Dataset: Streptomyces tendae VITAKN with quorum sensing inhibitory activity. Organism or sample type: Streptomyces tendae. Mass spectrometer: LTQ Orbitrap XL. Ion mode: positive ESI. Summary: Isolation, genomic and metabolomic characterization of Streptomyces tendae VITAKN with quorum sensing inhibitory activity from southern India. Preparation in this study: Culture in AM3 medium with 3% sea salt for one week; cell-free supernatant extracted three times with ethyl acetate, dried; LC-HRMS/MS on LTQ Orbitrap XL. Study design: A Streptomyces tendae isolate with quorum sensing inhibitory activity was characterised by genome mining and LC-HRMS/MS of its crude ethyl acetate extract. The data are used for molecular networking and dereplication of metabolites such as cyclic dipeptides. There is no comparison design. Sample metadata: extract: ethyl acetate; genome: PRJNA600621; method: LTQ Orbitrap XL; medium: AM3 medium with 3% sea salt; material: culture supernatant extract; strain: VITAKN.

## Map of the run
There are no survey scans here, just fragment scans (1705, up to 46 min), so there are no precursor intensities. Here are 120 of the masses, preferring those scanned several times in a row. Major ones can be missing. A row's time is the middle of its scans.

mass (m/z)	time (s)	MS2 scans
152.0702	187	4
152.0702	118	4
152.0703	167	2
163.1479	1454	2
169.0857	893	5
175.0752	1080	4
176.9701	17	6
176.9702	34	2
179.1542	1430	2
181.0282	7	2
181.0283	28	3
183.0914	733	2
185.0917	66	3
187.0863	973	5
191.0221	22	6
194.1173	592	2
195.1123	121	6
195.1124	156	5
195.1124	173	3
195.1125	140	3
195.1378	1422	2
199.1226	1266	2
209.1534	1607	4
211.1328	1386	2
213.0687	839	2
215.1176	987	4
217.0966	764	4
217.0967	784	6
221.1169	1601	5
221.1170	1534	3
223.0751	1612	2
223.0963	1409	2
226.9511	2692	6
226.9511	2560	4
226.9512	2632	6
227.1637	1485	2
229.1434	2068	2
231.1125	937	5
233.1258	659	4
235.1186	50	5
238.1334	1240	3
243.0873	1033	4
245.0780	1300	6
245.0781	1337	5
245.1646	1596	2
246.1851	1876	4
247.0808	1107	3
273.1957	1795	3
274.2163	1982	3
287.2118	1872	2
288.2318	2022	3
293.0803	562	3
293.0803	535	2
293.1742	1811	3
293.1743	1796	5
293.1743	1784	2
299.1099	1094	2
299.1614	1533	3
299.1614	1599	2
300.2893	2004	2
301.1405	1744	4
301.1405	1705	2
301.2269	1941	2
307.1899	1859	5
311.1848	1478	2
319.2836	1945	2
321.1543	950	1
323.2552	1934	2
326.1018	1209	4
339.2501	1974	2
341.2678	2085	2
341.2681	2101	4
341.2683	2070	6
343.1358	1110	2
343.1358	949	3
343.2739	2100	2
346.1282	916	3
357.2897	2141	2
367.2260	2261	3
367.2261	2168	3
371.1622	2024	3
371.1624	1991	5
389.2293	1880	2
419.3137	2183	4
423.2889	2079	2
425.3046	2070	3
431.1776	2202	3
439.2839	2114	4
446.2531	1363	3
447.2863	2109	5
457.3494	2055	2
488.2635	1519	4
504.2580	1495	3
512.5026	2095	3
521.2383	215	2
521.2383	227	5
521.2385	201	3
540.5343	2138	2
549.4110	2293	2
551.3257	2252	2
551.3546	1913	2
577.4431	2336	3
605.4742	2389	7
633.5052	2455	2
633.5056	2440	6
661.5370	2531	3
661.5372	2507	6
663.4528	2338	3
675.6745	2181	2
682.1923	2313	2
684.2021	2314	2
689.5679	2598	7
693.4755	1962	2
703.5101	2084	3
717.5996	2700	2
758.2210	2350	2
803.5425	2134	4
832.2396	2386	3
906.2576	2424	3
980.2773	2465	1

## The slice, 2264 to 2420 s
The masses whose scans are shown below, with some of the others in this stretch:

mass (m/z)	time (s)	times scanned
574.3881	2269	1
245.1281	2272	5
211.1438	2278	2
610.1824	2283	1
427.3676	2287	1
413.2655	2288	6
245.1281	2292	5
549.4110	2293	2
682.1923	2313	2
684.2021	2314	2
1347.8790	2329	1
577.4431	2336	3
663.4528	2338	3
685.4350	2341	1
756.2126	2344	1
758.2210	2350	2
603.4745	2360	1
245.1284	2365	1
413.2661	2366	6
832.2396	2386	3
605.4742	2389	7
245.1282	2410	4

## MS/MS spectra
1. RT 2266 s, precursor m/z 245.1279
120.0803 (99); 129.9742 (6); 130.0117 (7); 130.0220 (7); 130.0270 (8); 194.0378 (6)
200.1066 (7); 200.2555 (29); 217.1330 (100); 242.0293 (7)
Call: Tentative composition C14H17N2O2+. This scan alone may not settle the call. (p = 0.77).
Structure candidates for C14H16N2O2 [M+H]+, most likely first:
0.16 cyclo(L-Phe-D-Pro), O=C1NC(Cc2ccccc2)C(=O)N2CCCC12
0.03 CC1C(=O)N2CCCC2C(=O)N1c1ccccc1
0.81 none of these
Assigned peaks:
120.0803 C8H10N+
200.1066 C13H14NO+ (CH3NO lost)
217.1330 C13H17N2O+ (CO lost)

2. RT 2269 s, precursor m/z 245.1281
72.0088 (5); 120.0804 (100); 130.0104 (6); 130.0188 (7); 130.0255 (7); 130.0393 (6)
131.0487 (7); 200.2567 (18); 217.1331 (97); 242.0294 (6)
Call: [M+H]+ of C14H16N2O2; a weak lead is cyclo(L-Phe-D-Pro), O=C1NC(Cc2ccccc2)C(=O)N2CCCC12 or something close to it. (p = 0.63). Likely class: Carboxylic acids and derivatives.
Structure candidates for C14H16N2O2 [M+H]+, most likely first:
0.46 cyclo(L-Phe-D-Pro), O=C1NC(Cc2ccccc2)C(=O)N2CCCC12
0.54 none of these
Assigned peaks:
72.0088 C2H2NO2+
120.0804 C8H10N+
131.0487 C9H7O+
217.1331 C13H17N2O+ (CO lost)

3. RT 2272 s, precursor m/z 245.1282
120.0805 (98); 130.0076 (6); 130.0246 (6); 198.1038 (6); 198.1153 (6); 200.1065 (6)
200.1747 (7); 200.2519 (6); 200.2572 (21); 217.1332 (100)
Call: [M+H]+ of C14H16N2O2; a weak lead is cyclo(L-Phe-D-Pro), O=C1NC(Cc2ccccc2)C(=O)N2CCCC12 or something close to it. (p = 0.62). Likely class: Carboxylic acids and derivatives.
Structure candidates for C14H16N2O2 [M+H]+, most likely first:
0.45 cyclo(L-Phe-D-Pro), O=C1NC(Cc2ccccc2)C(=O)N2CCCC12
0.55 none of these
Assigned peaks:
120.0805 C8H10N+
200.1065 C13H14NO+ (CH3NO lost)
217.1332 C13H17N2O+ (CO lost)

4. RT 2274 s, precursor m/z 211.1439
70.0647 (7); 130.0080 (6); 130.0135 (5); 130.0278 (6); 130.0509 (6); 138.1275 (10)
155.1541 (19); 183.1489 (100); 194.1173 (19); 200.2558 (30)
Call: Composition C11H19N2O2+; not identified further. (p = 0.98). Likely class: Carboxylic acids and derivatives.
Structure candidates for C11H18N2O2 [M+H]+, most likely first:
0.34 Cyclo(proline-leucine), CC(C)CC1NC(=O)C2CCCN2C1=O
0.66 none of these
Assigned peaks:
70.0647 C4H8N+
138.1275 C9H16N+ (C2H3NO2 lost)
155.1541 C9H19N2+ (C2O2 lost)
183.1489 C10H19N2O+ (CO lost)
194.1173 C11H16NO2+ (NH3 lost)

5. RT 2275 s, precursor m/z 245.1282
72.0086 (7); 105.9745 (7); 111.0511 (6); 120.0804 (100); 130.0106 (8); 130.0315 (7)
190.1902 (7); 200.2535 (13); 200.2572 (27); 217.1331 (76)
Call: Tentative composition C14H17N2O2+. (p = 0.79).
Structure candidates for C14H16N2O2 [M+H]+, most likely first:
0.22 cyclo(L-Phe-D-Pro), O=C1NC(Cc2ccccc2)C(=O)N2CCCC12
0.05 CC1C(=O)N2CCCC2C(=O)N1c1ccccc1
0.73 none of these
Assigned peaks:
72.0086 C2H2NO2+
120.0804 C8H10N+
217.1331 C13H17N2O+ (CO lost)

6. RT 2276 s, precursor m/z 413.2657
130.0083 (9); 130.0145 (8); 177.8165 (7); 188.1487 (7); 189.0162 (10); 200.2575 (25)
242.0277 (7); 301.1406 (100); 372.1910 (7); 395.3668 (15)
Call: [M+Na]+ of C24H38O4; a weak lead is Diisooctyl phthalate, CC(C)CCCCCOC(=O)c1ccccc1C(=O)OCCCCCC(C)C or something close to it. (p = 0.55).
Assigned peaks:
189.0162 C8H6NaO4+
301.1406 C16H22NaO4+

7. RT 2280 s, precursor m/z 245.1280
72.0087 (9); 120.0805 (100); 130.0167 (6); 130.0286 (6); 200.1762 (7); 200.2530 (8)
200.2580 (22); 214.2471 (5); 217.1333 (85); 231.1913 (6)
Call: Composition C14H17N2O2+; not identified further. (p = 0.94).
Structure candidates for C14H16N2O2 [M+H]+, most likely first:
0.43 cyclo(L-Phe-D-Pro), O=C1NC(Cc2ccccc2)C(=O)N2CCCC12
0.06 CC1C(=O)N2CCCC2C(=O)N1c1ccccc1
0.51 none of these
Assigned peaks:
72.0087 C2H2NO2+
120.0805 C8H10N+
217.1333 C13H17N2O+ (CO lost)

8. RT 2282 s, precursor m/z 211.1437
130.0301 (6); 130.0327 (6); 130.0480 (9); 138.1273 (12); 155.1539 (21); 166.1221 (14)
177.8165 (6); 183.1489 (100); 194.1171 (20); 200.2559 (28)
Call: Composition C11H19N2O2+; not identified further. (p = 0.95).
Structure candidates for C11H18N2O2 [M+H]+, most likely first:
0.21 Cyclo(proline-leucine), CC(C)CC1NC(=O)C2CCCN2C1=O
0.79 none of these
Assigned peaks:
138.1273 C9H16N+ (C2H3NO2 lost)
155.1539 C9H19N2+ (C2O2 lost)
166.1221 C10H16NO+ (CH3NO lost)
183.1489 C10H19N2O+ (CO lost)
194.1171 C11H16NO2+ (NH3 lost)

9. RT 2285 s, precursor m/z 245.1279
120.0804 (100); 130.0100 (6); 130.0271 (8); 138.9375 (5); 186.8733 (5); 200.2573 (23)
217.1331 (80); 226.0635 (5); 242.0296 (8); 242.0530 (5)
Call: Tentative composition C14H17N2O2+. (p = 0.88).
Structure candidates for C14H16N2O2 [M+H]+, most likely first:
0.18 cyclo(L-Phe-D-Pro), O=C1NC(Cc2ccccc2)C(=O)N2CCCC12
0.82 none of these
Assigned peaks:
120.0804 C8H10N+
217.1331 C13H17N2O+ (CO lost)

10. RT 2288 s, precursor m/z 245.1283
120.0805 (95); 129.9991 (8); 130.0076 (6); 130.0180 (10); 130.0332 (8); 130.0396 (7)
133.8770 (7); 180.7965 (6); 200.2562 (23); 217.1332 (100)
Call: Composition C14H17N2O2+; not identified further. (p = 0.94).
Structure candidates for C14H16N2O2 [M+H]+, most likely first:
0.43 cyclo(L-Phe-D-Pro), O=C1NC(Cc2ccccc2)C(=O)N2CCCC12
0.07 CC1C(=O)N2CCCC2C(=O)N1c1ccccc1
0.50 none of these
Assigned peaks:
120.0805 C8H10N+
217.1332 C13H17N2O+ (CO lost)

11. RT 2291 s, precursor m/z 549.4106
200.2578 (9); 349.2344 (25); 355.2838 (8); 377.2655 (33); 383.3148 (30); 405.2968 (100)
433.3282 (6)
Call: C31H58NaO6+; most likely C31H58O6 as [M+Na]+. No structure assigned. (p = 0.98).
Assigned peaks:
349.2344 C19H34NaO4+
355.2838 C21H39O4+
377.2655 C21H38NaO4+
383.3148 C23H43O4+
405.2968 C23H42NaO4+
433.3282 C25H46NaO4+

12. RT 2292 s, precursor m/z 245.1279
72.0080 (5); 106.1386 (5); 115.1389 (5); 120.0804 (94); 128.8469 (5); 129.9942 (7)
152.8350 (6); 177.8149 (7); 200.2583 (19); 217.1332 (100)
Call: Composition C14H17N2O2+; not identified further. (p = 0.94).
Structure candidates for C14H16N2O2 [M+H]+, most likely first:
0.43 cyclo(L-Phe-D-Pro), O=C1NC(Cc2ccccc2)C(=O)N2CCCC12
0.06 CC1C(=O)N2CCCC2C(=O)N1c1ccccc1
0.51 none of these
Assigned peaks:
72.0080 C2H2NO2+
120.0804 C8H10N+
217.1332 C13H17N2O+ (CO lost)

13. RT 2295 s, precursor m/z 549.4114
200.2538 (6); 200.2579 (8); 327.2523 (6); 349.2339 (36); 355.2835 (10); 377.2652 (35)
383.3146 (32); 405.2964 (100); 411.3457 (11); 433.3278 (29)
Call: C31H58NaO6+; most likely C31H58O6 as [M+Na]+. No structure assigned. (p = 0.97). Likely class: Glycerolipids.
Assigned peaks:
327.2523 C19H35O4+
349.2339 C19H34NaO4+
355.2835 C21H39O4+
377.2652 C21H38NaO4+
383.3146 C23H43O4+
405.2964 C23H42NaO4+
411.3457 C25H47O4+
433.3278 C25H46NaO4+

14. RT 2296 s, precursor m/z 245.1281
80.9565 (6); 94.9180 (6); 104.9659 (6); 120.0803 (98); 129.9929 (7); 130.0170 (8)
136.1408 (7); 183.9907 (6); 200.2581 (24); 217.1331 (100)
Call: Tentative composition C14H17N2O2+. (p = 0.79).
Structure candidates for C14H16N2O2 [M+H]+, most likely first:
0.43 cyclo(L-Phe-D-Pro), O=C1NC(Cc2ccccc2)C(=O)N2CCCC12
0.05 CC1C(=O)N2CCCC2C(=O)N1c1ccccc1
0.52 none of these
Assigned peaks:
120.0803 C8H10N+
217.1331 C13H17N2O+ (CO lost)

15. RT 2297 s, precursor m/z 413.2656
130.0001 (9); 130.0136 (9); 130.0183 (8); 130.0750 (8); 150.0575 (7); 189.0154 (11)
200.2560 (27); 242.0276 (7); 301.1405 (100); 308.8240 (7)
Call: [M+Na]+ of C24H38O4; a weak lead is Diisooctyl phthalate, CC(C)CCCCCOC(=O)c1ccccc1C(=O)OCCCCCC(C)C or something close to it. (p = 0.63).
Assigned peaks:
189.0154 C8H6NaO4+
301.1405 C16H22NaO4+

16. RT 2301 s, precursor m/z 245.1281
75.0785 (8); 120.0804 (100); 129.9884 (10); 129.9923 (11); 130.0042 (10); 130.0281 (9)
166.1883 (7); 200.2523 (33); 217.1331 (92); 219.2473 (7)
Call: Composition C14H17N2O2+; not identified further. (p = 0.93).
Structure candidates for C14H16N2O2 [M+H]+, most likely first:
0.43 cyclo(L-Phe-D-Pro), O=C1NC(Cc2ccccc2)C(=O)N2CCCC12
0.07 CC1C(=O)N2CCCC2C(=O)N1c1ccccc1
0.50 none of these
Assigned peaks:
120.0804 C8H10N+
217.1331 C13H17N2O+ (CO lost)

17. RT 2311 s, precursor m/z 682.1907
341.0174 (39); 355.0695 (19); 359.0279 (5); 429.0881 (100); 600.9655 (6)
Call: Reads as siloxane background ion. (p = 0.95)

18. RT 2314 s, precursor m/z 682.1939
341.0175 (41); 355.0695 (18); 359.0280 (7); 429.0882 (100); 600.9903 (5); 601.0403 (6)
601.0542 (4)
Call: Reads as siloxane background ion. (p = 0.95)

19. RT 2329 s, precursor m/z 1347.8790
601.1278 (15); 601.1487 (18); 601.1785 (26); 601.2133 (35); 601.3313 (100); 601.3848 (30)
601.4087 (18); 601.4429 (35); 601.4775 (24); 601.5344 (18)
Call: Composition C84H126NaO8P2+; not identified further. This ion alone may not settle the call. Some main peaks are unassigned, so the spectrum may be mixed.

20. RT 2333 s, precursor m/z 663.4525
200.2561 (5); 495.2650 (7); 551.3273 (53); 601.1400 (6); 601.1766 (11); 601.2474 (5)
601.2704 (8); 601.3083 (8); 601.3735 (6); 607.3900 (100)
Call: [M+H]+ of C42H63O4P; a weak lead is Tris(2,4-di-tert-butylphenyl)phosphate, CC(C)(C)c1ccc(OP(=O)(Oc2ccc(C(C)(C)C)cc2C(C)(C)C)Oc2ccc(C(C)(C)C)cc2C(C)(C)C)c(C(C)(C)C)c1 or something close to it. (p = 0.65). Likely class: Organic phosphoric acids and derivatives.
Structure candidates for C42H63O4P [M+H]+, most likely first:
0.43 Tris(2,4-di-tert-butylphenyl)phosphate, CC(C)(C)c1ccc(OP(=O)(Oc2ccc(C(C)(C)C)cc2C(C)(C)C)Oc2ccc(C(C)(C)C)cc2C(C)(C)C)c(C(C)(C)C)c1
0.57 none of these
Assigned peaks:
495.2650 C30H40O4P+
551.3273 C34H48O4P+
607.3900 C38H56O4P+ (C4H8 lost)

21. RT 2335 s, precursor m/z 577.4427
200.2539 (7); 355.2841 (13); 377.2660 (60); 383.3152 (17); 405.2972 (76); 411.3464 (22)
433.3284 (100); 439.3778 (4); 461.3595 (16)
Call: C33H62NaO6+; most likely C33H62O6 as [M+Na]+. No structure assigned. (p = 0.98). Likely class: Glycerolipids.
Assigned peaks:
355.2841 C21H39O4+
377.2660 C21H38NaO4+
383.3152 C23H43O4+
405.2972 C23H42NaO4+
411.3464 C25H47O4+
433.3284 C25H46NaO4+
439.3778 C27H51O4+
461.3595 C27H50NaO4+

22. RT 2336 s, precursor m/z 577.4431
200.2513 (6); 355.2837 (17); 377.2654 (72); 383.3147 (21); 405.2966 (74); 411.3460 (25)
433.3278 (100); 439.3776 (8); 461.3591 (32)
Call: C33H62NaO6+; most likely C33H62O6 as [M+Na]+. No structure assigned. (p = 0.99). Likely class: Glycerolipids.
Assigned peaks:
355.2837 C21H39O4+
377.2654 C21H38NaO4+
383.3147 C23H43O4+
405.2966 C23H42NaO4+
411.3460 C25H47O4+
433.3278 C25H46NaO4+
439.3776 C27H51O4+
461.3591 C27H50NaO4+

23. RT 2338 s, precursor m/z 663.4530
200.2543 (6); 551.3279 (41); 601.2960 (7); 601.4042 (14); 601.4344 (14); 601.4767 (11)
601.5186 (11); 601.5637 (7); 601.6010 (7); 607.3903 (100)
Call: [M+H]+ of C42H63O4P; a weak lead is Tris(2,4-di-tert-butylphenyl)phosphate, CC(C)(C)c1ccc(OP(=O)(Oc2ccc(C(C)(C)C)cc2C(C)(C)C)Oc2ccc(C(C)(C)C)cc2C(C)(C)C)c(C(C)(C)C)c1 or something close to it. (p = 0.58). Likely class: Organic phosphoric acids and derivatives.
Structure candidates for C42H63O4P [M+H]+, most likely first:
0.43 Tris(2,4-di-tert-butylphenyl)phosphate, CC(C)(C)c1ccc(OP(=O)(Oc2ccc(C(C)(C)C)cc2C(C)(C)C)Oc2ccc(C(C)(C)C)cc2C(C)(C)C)c(C(C)(C)C)c1
0.04 tris[3,5-di(butan-2-yl)phenyl] phosphate, CCC(C)c1cc(OP(=O)(Oc2cc(C(C)CC)cc(C(C)CC)c2)Oc2cc(C(C)CC)cc(C(C)CC)c2)cc(C(C)CC)c1
0.03 tris(2,5-ditert-butylphenyl) phosphate, CC(C)(C)c1ccc(C(C)(C)C)c(OP(=O)(Oc2cc(C(C)(C)C)ccc2C(C)(C)C)Oc2cc(C(C)(C)C)ccc2C(C)(C)C)c1
0.50 none of these
Assigned peaks:
551.3279 C34H48O4P+
607.3903 C38H56O4P+ (C4H8 lost)

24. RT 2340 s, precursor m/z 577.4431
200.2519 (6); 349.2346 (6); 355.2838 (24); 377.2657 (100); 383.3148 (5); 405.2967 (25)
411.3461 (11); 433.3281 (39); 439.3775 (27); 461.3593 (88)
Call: C33H62NaO6+; most likely C33H62O6 as [M+Na]+. No structure assigned. (p = 0.98).
Assigned peaks:
349.2346 C19H34NaO4+
355.2838 C21H39O4+
377.2657 C21H38NaO4+
383.3148 C23H43O4+
405.2967 C23H42NaO4+
411.3461 C25H47O4+
433.3281 C25H46NaO4+
439.3775 C27H51O4+
461.3593 C27H50NaO4+

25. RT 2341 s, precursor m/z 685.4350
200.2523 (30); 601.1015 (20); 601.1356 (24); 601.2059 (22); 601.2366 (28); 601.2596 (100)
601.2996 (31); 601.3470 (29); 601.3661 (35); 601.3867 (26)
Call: Appears at about the same time as scan 20, and the two masses fit one molecule, C42H63O4P, as [M+H]+ there and [M+Na]+ here. That would make the ion C42H63NaO4P+.

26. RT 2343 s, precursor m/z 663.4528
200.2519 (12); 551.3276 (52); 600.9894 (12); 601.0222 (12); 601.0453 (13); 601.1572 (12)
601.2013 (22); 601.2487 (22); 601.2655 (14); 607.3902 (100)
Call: Likely Tris(2,4-di-tert-butylphenyl)phosphate, CC(C)(C)c1ccc(OP(=O)(Oc2ccc(C(C)(C)C)cc2C(C)(C)C)Oc2ccc(C(C)(C)C)cc2C(C)(C)C)c(C(C)(C)C)c1 or a close isomer (C42H63O4P, [M+H]+). (p = 0.74). Likely class: Organic phosphoric acids and derivatives.
Structure candidates for C42H63O4P [M+H]+, most likely first:
0.43 Tris(2,4-di-tert-butylphenyl)phosphate, CC(C)(C)c1ccc(OP(=O)(Oc2ccc(C(C)(C)C)cc2C(C)(C)C)Oc2ccc(C(C)(C)C)cc2C(C)(C)C)c(C(C)(C)C)c1
0.57 none of these
Assigned peaks:
551.3276 C34H48O4P+
607.3902 C38H56O4P+ (C4H8 lost)

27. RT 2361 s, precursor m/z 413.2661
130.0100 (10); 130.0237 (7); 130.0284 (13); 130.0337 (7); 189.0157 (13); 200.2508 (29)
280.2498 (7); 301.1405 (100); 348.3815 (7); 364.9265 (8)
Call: [M+Na]+ of C24H38O4; a weak lead is Diisooctyl phthalate, CC(C)CCCCCOC(=O)c1ccccc1C(=O)OCCCCCC(C)C or something close to it. (p = 0.63).
Assigned peaks:
189.0157 C8H6NaO4+
301.1405 C16H22NaO4+

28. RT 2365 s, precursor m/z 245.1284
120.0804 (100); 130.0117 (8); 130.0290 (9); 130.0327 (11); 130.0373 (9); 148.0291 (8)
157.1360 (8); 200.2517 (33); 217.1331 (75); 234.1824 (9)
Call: Composition C14H17N2O2+; not identified further. (p = 0.94).
Structure candidates for C14H16N2O2 [M+H]+, most likely first:
0.43 cyclo(L-Phe-D-Pro), O=C1NC(Cc2ccccc2)C(=O)N2CCCC12
0.06 CC1C(=O)N2CCCC2C(=O)N1c1ccccc1
0.51 none of these
Assigned peaks:
120.0804 C8H10N+
217.1331 C13H17N2O+ (CO lost)

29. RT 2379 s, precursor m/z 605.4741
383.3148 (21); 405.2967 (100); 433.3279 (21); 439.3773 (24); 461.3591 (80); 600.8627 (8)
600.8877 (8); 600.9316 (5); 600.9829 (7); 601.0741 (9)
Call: Tentative composition C35H66NaO6+.
Assigned peaks:
383.3148 C23H43O4+
405.2967 C23H42NaO4+
433.3279 C25H46NaO4+
439.3773 C27H51O4+
461.3591 C27H50NaO4+

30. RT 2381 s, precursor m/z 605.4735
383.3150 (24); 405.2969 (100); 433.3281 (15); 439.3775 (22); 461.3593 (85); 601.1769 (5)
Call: Tentative composition C35H66NaO6+.
Assigned peaks:
383.3150 C23H43O4+
405.2969 C23H42NaO4+
433.3281 C25H46NaO4+
439.3775 C27H51O4+
461.3593 C27H50NaO4+

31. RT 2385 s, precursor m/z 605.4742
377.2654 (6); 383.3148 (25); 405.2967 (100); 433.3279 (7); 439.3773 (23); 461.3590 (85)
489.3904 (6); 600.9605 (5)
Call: Tentative composition C35H66NaO6+.
Assigned peaks:
377.2654 C21H38NaO4+
383.3148 C23H43O4+
405.2967 C23H42NaO4+
433.3279 C25H46NaO4+
439.3773 C27H51O4+
461.3590 C27H50NaO4+
489.3904 C29H54NaO4+

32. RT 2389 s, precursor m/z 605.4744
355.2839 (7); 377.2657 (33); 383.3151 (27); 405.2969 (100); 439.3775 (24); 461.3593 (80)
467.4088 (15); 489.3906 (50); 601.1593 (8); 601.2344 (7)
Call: Tentative composition C35H66NaO6+.
Assigned peaks:
355.2839 C21H39O4+
377.2657 C21H38NaO4+
383.3151 C23H43O4+
405.2969 C23H42NaO4+
439.3775 C27H51O4+
461.3593 C27H50NaO4+
467.4088 C29H55O4+
489.3906 C29H54NaO4+

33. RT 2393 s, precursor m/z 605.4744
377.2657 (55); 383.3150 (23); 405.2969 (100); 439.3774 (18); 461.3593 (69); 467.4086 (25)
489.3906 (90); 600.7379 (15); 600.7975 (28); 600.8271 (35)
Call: Tentative composition C35H66NaO6+. (p = 0.61).
Assigned peaks:
377.2657 C21H38NaO4+
383.3150 C23H43O4+
405.2969 C23H42NaO4+
439.3774 C27H51O4+
461.3593 C27H50NaO4+
467.4086 C29H55O4+
489.3906 C29H54NaO4+

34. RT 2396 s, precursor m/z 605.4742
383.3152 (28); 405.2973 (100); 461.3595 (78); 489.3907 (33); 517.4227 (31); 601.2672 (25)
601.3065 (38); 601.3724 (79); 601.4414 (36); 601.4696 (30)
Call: Tentative composition C35H66NaO6+.

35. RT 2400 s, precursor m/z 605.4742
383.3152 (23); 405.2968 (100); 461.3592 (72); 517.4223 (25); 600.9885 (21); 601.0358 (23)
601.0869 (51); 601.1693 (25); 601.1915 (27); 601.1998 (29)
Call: Tentative composition C35H66NaO6+. Some main peaks are unassigned, so the spectrum may be mixed.

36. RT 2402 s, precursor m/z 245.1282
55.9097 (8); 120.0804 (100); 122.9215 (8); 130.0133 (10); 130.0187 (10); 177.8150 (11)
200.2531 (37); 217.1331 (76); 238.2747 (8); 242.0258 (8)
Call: Tentative composition C14H17N2O2+. (p = 0.79).
Structure candidates for C14H16N2O2 [M+H]+, most likely first:
0.27 cyclo(L-Phe-D-Pro), O=C1NC(Cc2ccccc2)C(=O)N2CCCC12
0.73 none of these
Assigned peaks:
120.0804 C8H10N+
217.1331 C13H17N2O+ (CO lost)

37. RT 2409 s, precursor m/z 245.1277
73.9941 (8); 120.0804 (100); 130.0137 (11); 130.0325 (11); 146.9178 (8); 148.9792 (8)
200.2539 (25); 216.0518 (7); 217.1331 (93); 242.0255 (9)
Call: Tentative composition C14H17N2O2+. (p = 0.79).
Assigned peaks:
120.0804 C8H10N+
217.1331 C13H17N2O+ (CO lost)

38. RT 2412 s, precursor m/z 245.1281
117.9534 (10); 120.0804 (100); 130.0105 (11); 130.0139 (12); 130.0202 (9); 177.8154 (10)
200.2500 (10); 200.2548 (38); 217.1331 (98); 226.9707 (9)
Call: Tentative composition C14H17N2O2+. (p = 0.79).
Structure candidates for C14H16N2O2 [M+H]+, most likely first:
0.21 cyclo(L-Phe-D-Pro), O=C1NC(Cc2ccccc2)C(=O)N2CCCC12
0.79 none of these
Assigned peaks:
120.0804 C8H10N+
217.1331 C13H17N2O+ (CO lost)

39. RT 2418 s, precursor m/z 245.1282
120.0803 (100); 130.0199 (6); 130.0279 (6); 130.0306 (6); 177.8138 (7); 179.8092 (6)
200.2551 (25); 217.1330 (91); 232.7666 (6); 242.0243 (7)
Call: Tentative composition C14H17N2O2+. (p = 0.79).
Structure candidates for C14H16N2O2 [M+H]+, most likely first:
0.34 cyclo(L-Phe-D-Pro), O=C1NC(Cc2ccccc2)C(=O)N2CCCC12
0.04 CC1C(=O)N2CCCC2C(=O)N1c1ccccc1
0.62 none of these
Assigned peaks:
120.0803 C8H10N+
217.1330 C13H17N2O+ (CO lost)

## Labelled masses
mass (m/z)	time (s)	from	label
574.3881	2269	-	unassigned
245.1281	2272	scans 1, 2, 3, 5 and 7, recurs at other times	tentatively cyclo(L-Phe-D-Pro) or an isomer, C14H16N2O2 [M+H]+ (perhaps background, or a peak's tail)
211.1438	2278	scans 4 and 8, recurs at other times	C11H19N2O2+ (perhaps background, or a peak's tail)
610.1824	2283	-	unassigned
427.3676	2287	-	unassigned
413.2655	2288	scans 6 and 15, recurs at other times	tentatively Diisooctyl phthalate or an isomer, C24H38O4 [M+Na]+, usually a lab contaminant (perhaps background, or a peak's tail)
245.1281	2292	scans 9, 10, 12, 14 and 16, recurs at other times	tentatively C14H17N2O2+ (perhaps background, or a peak's tail)
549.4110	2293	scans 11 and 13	probably C31H58O6 [M+Na]+
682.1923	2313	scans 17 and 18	probably a siloxane background ion
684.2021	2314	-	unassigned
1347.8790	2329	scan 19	probably C84H126NaO8P2+ (the spectrum may be mixed)
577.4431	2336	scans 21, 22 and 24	probably C33H62O6 [M+Na]+
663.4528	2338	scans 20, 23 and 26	likely Tris(2,4-di-tert-butylphenyl)phosphate or an isomer, C42H63O4P [M+H]+, usually a lab contaminant
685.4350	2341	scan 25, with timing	probably [M+Na]+ of the molecule that gives 663.4528 (likely Tris(2,4-di-tert-butylphenyl)phosphate or an isomer), usually a lab contaminant
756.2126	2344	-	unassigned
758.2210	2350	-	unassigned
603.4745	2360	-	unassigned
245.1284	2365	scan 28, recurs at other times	C14H17N2O2+ (perhaps background, or a peak's tail)
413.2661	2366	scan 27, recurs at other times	tentatively Diisooctyl phthalate or an isomer, C24H38O4 [M+Na]+, usually a lab contaminant (perhaps background, or a peak's tail)
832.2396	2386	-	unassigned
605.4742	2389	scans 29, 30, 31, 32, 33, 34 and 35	tentatively C35H66NaO6+
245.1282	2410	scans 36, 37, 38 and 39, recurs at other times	tentatively C14H17N2O2+ (perhaps background, or a peak's tail)

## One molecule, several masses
- At 2338 s, 2 masses probably come from one molecule, likely Tris(2,4-di-tert-butylphenyl)phosphate or an isomer (C42H63O4P), usually a lab contaminant: 663.4528 [M+H]+ and 685.4350 [M+Na]+.